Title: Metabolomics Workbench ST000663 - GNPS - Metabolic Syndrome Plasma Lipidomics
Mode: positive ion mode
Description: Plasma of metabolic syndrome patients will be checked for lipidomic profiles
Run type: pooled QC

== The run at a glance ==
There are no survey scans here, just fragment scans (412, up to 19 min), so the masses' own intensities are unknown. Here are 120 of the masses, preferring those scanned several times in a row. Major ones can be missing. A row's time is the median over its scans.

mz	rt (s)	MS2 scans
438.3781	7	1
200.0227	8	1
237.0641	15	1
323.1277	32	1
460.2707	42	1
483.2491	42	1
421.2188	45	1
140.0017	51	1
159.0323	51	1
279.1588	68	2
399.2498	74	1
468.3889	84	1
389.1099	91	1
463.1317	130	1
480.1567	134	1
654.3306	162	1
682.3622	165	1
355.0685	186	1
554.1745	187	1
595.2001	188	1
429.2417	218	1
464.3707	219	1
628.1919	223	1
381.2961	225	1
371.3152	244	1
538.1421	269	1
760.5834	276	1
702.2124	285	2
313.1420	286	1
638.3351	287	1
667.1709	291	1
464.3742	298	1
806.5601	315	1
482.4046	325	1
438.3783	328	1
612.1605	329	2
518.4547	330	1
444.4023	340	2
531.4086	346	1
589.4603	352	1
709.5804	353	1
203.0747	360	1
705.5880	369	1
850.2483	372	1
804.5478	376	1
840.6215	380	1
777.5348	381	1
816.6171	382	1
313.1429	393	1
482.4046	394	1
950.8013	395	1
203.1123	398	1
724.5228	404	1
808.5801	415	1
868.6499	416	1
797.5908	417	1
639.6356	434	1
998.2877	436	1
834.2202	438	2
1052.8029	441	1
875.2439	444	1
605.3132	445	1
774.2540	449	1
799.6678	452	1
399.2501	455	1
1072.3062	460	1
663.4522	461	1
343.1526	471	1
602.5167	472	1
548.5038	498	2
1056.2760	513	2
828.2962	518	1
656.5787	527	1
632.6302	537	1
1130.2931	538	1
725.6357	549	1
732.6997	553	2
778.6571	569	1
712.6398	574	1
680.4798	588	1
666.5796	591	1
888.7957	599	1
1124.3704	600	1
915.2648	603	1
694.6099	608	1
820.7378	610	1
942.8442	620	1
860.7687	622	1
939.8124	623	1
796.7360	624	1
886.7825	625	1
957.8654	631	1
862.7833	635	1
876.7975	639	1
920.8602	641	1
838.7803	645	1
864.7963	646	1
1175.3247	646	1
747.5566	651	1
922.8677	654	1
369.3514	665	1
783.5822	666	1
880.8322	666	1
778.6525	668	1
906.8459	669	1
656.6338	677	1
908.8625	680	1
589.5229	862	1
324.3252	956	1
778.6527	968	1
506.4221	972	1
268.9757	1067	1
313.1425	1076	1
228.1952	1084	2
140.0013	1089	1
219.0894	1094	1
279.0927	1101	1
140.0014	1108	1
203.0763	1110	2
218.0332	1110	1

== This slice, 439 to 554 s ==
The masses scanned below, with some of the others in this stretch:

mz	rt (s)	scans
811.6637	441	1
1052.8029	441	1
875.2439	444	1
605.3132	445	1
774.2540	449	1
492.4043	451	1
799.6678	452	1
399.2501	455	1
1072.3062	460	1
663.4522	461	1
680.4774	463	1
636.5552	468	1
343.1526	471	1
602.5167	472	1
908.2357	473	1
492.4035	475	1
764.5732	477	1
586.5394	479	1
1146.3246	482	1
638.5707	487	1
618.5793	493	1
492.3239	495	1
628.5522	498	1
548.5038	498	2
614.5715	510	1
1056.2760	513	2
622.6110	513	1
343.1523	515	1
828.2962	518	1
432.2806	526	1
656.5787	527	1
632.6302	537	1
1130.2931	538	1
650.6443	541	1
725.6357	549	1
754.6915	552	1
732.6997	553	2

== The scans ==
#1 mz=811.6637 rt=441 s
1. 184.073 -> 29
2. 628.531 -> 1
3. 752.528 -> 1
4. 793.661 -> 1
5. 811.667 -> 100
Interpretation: [M+H]+ of SM 42:3;O2, C47H91N2O6P. Confidence 0.98.
Peak formulas, by exact mass: m/z 184.073 C5H15NO4P+; m/z 793.661 C47H90N2O5P+ loss of H2O; m/z 811.667 C47H92N2O6P+ precursor

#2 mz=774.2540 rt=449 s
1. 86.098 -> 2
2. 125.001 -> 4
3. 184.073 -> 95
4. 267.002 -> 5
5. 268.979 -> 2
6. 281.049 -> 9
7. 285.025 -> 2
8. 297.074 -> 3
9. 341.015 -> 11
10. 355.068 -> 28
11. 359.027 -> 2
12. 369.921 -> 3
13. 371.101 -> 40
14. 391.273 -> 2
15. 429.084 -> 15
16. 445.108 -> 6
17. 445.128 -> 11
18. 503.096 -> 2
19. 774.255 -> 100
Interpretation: Reads as siloxane background ion. This scan alone may not settle the call. Confidence 0.93.

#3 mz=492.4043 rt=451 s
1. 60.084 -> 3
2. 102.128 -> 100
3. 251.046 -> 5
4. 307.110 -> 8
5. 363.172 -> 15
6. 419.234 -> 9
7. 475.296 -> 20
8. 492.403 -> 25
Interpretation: Fragments with one fitting formula: 102.128 C6H16N+. Tentative formulas, best first: C30H54NO4+, score 0.19.

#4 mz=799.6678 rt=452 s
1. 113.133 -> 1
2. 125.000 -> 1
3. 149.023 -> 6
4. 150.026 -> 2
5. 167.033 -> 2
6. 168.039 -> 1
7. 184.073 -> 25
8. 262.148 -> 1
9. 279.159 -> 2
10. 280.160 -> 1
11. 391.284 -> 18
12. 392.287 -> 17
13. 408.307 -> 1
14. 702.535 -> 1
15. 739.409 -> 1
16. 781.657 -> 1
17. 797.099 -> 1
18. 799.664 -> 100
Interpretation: sphingomyelin; SM 41:2;O2; C46H91N2O6P; [M+H]+.
Peak formulas, by exact mass: m/z 149.023 C8H5O3+; m/z 184.073 C5H15NO4P+; m/z 781.657 C46H90N2O5P+ loss of H2O; m/z 799.664 C46H92N2O6P+ precursor

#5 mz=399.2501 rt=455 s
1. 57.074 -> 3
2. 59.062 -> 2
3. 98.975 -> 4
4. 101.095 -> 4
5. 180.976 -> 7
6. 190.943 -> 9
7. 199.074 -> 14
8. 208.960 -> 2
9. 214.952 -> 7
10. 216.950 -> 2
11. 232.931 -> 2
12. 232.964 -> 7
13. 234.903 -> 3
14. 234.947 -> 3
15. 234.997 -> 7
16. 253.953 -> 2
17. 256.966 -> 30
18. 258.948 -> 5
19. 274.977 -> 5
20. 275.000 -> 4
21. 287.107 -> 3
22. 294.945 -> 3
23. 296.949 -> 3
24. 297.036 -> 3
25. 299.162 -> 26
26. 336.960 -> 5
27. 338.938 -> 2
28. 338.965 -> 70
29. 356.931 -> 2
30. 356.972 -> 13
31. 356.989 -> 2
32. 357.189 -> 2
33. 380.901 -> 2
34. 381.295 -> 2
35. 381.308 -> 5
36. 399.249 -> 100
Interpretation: Tentative composition C18H40O7P+. This spectrum alone may not be enough to confirm it.

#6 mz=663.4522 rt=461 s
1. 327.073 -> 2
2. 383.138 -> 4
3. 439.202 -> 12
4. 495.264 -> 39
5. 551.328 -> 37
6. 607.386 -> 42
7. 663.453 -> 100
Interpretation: [M+H]+ of Tris(2,4-di-tert-butylphenyl)phosphate (C42H63O4P); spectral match. CC(C)(C)c1ccc(OP(=O)(Oc2ccc(C(C)(C)C)cc2C(C)(C)C)Oc2ccc(C(C)(C)C)cc2C(C)(C)C)c(C(C)(C)C)c1.
Peak formulas, by exact mass: m/z 383.138 C22H24O4P+; m/z 439.202 C26H32O4P+; m/z 495.264 C30H40O4P+ loss of C12H24; m/z 551.328 C34H48O4P+ loss of C8H16; m/z 607.386 C38H56O4P+ loss of C4H8; m/z 663.453 C42H64O4P+ precursor

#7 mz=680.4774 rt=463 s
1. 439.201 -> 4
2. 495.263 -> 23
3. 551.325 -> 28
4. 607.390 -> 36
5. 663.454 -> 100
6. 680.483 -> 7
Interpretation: Elutes with scan 6, and the two masses fit one molecule, C42H63O4P, as [M+H]+ there and [M+NH4]+ here. [M+NH4]+ of C42H63O4P; probably Tris(2,4-di-tert-butylphenyl)phosphate, CC(C)(C)c1ccc(OP(=O)(Oc2ccc(C(C)(C)C)cc2C(C)(C)C)Oc2ccc(C(C)(C)C)cc2C(C)(C)C)c(C(C)(C)C)c1 or a near isomer. Confidence 0.78.
Peak formulas, by exact mass: m/z 439.201 C26H32O4P+; m/z 495.263 C30H40O4P+ loss of C12H27N; m/z 551.325 C34H48O4P+ loss of C8H19N; m/z 607.390 C38H56O4P+ loss of C4H11N; m/z 663.454 C42H64O4P+ loss of NH3; m/z 680.483 C42H67NO4P+ precursor
Possible structures for C42H63O4P [M+NH4]+ (probability): Tris(2,4-di-tert-butylphenyl)phosphate, CC(C)(C)c1ccc(OP(=O)(Oc2ccc(C(C)(C)C)cc2C(C)(C)C)Oc2ccc(C(C)(C)C)cc2C(C)(C)C)c(C(C)(C)C)c1: 0.39; tris(3,5-ditert-butylphenyl) phosphate, CC(C)(C)c1cc(OP(=O)(Oc2cc(C(C)(C)C)cc(C(C)(C)C)c2)Oc2cc(C(C)(C)C)cc(C(C)(C)C)c2)cc(C(C)(C)C)c1: 0.04; not listed: 0.57

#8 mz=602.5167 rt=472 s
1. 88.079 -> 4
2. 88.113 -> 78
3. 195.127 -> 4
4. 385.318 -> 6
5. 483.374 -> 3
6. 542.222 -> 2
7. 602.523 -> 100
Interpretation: Tentative composition C35H70NO6+. What was isolated is the M+2 isotope of that ion.

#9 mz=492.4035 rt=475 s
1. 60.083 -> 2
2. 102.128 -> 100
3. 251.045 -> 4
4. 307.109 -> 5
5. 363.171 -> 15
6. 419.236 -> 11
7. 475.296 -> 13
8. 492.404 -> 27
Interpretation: Fragments with one fitting formula: 102.128 C6H16N+. Tentative formulas, best first: C30H54NO4+, score 0.16.

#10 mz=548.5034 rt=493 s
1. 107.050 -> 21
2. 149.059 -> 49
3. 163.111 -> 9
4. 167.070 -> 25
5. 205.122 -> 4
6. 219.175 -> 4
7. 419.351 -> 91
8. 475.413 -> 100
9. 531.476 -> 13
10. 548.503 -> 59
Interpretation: Composition C35H66NO3+; not identified further. Confidence 1.00.
Peak formulas, by exact mass: m/z 107.050 C7H7O+; m/z 149.059 C9H9O2+; m/z 163.111 C11H15O+; m/z 167.070 C9H11O3+; m/z 205.122 C13H17O2+; m/z 419.351 C27H47O3+ loss of C8H19N; m/z 475.413 C31H55O3+ loss of C4H11N; m/z 531.476 C35H63O3+ loss of NH3; m/z 548.503 C35H66NO3+ precursor

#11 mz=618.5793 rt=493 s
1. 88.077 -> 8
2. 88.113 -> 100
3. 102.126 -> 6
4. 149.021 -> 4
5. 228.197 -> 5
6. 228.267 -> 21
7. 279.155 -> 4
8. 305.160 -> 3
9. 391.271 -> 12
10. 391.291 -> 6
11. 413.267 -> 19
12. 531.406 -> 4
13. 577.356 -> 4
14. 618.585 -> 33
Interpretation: Composition C38H77NNaO3+; not identified further. This ion alone may not settle the call.

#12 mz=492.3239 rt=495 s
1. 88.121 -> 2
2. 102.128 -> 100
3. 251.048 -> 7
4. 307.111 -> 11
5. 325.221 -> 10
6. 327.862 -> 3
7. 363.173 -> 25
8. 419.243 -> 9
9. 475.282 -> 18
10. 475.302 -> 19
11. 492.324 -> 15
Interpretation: Fragments with one fitting formula: 102.128 C6H16N+. Tentative formulas, best first: C27H46N3O3S+, score 0.12.

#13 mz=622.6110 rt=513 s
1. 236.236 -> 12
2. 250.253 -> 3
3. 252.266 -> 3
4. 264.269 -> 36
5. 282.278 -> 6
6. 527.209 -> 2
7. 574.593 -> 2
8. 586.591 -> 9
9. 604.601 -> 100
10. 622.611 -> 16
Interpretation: [M+H]+ of Cer 40:1;O2, C40H79NO3 (rule-based lipid annotation). Only the total of carbons and double bonds is known.
Peak formulas, by exact mass: m/z 236.236 C16H30N+; m/z 264.269 C18H34N+; m/z 282.278 C18H36NO+; m/z 586.591 C40H76NO+ loss of 2 H2O; m/z 604.601 C40H78NO2+ loss of H2O; m/z 622.611 C40H80NO3+ precursor

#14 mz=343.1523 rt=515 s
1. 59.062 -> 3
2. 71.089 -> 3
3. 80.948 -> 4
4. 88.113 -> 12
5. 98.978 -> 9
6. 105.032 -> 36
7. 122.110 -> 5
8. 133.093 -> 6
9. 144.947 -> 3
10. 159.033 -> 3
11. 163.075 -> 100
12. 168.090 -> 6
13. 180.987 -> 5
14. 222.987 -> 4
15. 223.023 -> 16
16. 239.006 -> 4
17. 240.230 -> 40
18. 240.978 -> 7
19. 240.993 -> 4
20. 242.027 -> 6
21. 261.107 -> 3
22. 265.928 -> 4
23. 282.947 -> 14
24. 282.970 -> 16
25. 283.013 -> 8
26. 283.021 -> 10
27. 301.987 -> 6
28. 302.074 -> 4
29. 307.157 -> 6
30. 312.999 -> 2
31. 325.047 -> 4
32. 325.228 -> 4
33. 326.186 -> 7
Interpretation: Tentatively Di(propylene glycol) dibenzoate, CC(COCC(C)OC(=O)c1ccccc1)OC(=O)c1ccccc1 (C20H22O5, [M+H]+). Confidence 0.53.
Peak formulas, by exact mass: m/z 105.032 C7H5O+; m/z 163.075 C10H11O2+ loss of C10H12O3
Possible structures for C20H22O5 [M+H]+ (probability): Di(propylene glycol) dibenzoate, CC(COCC(C)OC(=O)c1ccccc1)OC(=O)c1ccccc1: 0.53; 3-(3-benzoyloxypropoxy)propyl benzoate, O=C(OCCCOCCCOC(=O)c1ccccc1)c1ccccc1: 0.05; 2-(2-benzoyloxypropoxy)propyl benzoate, CC(COC(=O)c1ccccc1)OCC(C)OC(=O)c1ccccc1: 0.05; not listed: 0.37

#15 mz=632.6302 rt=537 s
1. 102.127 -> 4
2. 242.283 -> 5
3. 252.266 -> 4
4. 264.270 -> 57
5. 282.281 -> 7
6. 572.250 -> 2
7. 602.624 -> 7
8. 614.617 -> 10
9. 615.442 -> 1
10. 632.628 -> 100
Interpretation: ceramide; Cer 18:1;O2/24:0; C42H83NO3; [M+H-H2O]+.
Peak formulas, by exact mass: m/z 102.127 C6H16N+; m/z 242.283 C16H36N+; m/z 264.270 C18H34N+; m/z 602.624 C41H80NO+ loss of CH2O; m/z 632.628 C42H82NO2+ precursor

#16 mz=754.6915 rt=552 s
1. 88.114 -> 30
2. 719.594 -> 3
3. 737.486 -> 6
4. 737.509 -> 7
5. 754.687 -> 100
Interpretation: Composition C46H92NO6+; not identified further. This scan alone may not settle the call.

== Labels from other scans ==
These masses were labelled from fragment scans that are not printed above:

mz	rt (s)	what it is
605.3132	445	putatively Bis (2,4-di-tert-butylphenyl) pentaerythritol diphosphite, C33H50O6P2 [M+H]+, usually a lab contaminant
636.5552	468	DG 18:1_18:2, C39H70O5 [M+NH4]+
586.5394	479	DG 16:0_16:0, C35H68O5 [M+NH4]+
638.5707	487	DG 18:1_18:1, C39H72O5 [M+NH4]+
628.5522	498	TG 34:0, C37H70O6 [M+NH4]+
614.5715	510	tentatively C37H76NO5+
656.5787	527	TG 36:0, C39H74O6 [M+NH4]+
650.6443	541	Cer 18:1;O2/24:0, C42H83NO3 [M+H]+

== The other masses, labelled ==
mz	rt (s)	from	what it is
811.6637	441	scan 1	SM 42:3;O2, C47H91N2O6P [M+H]+
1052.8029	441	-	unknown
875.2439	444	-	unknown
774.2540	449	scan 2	probably a siloxane background ion
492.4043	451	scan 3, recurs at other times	unknown (perhaps background, or a peak's tail)
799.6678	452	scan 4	SM 41:2;O2, C46H91N2O6P [M+H]+
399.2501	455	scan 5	tentatively C18H40O7P+
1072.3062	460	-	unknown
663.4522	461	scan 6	putatively Tris(2,4-di-tert-butylphenyl)phosphate, C42H63O4P [M+H]+, usually a lab contaminant
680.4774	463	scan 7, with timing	probably [M+NH4]+ of the molecule that gives 663.4522 (putatively Tris(2,4-di-tert-butylphenyl)phosphate), usually a lab contaminant
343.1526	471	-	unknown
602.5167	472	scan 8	perhaps an isotope peak of C35H70NO6+
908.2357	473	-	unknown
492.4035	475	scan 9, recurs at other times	unknown (perhaps background, or a peak's tail)
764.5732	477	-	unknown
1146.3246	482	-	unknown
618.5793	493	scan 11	probably C38H77NNaO3+
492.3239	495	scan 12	unknown
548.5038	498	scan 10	C35H66NO3+
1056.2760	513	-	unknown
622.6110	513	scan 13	Cer 40:1;O2, C40H79NO3 [M+H]+
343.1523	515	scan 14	tentatively Di(propylene glycol) dibenzoate, C20H22O5 [M+H]+, usually a lab contaminant
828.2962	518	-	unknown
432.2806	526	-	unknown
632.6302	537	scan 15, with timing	probably [M+H-H2O]+ of the molecule that gives 650.6443 (Cer 18:1;O2/24:0)
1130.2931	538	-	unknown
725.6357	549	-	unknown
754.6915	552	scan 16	probably C46H92NO6+
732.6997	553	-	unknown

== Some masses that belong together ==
- At 461 s, 2 masses probably come from one molecule, putatively Tris(2,4-di-tert-butylphenyl)phosphate (C42H63O4P), usually a lab contaminant: 663.4522 [M+H]+ and 680.4774 [M+NH4]+.
- At 541 s, 2 masses probably come from one molecule, Cer 18:1;O2/24:0 (C42H83NO3): 650.6443 [M+H]+ and 632.6302 [M+H-H2O]+.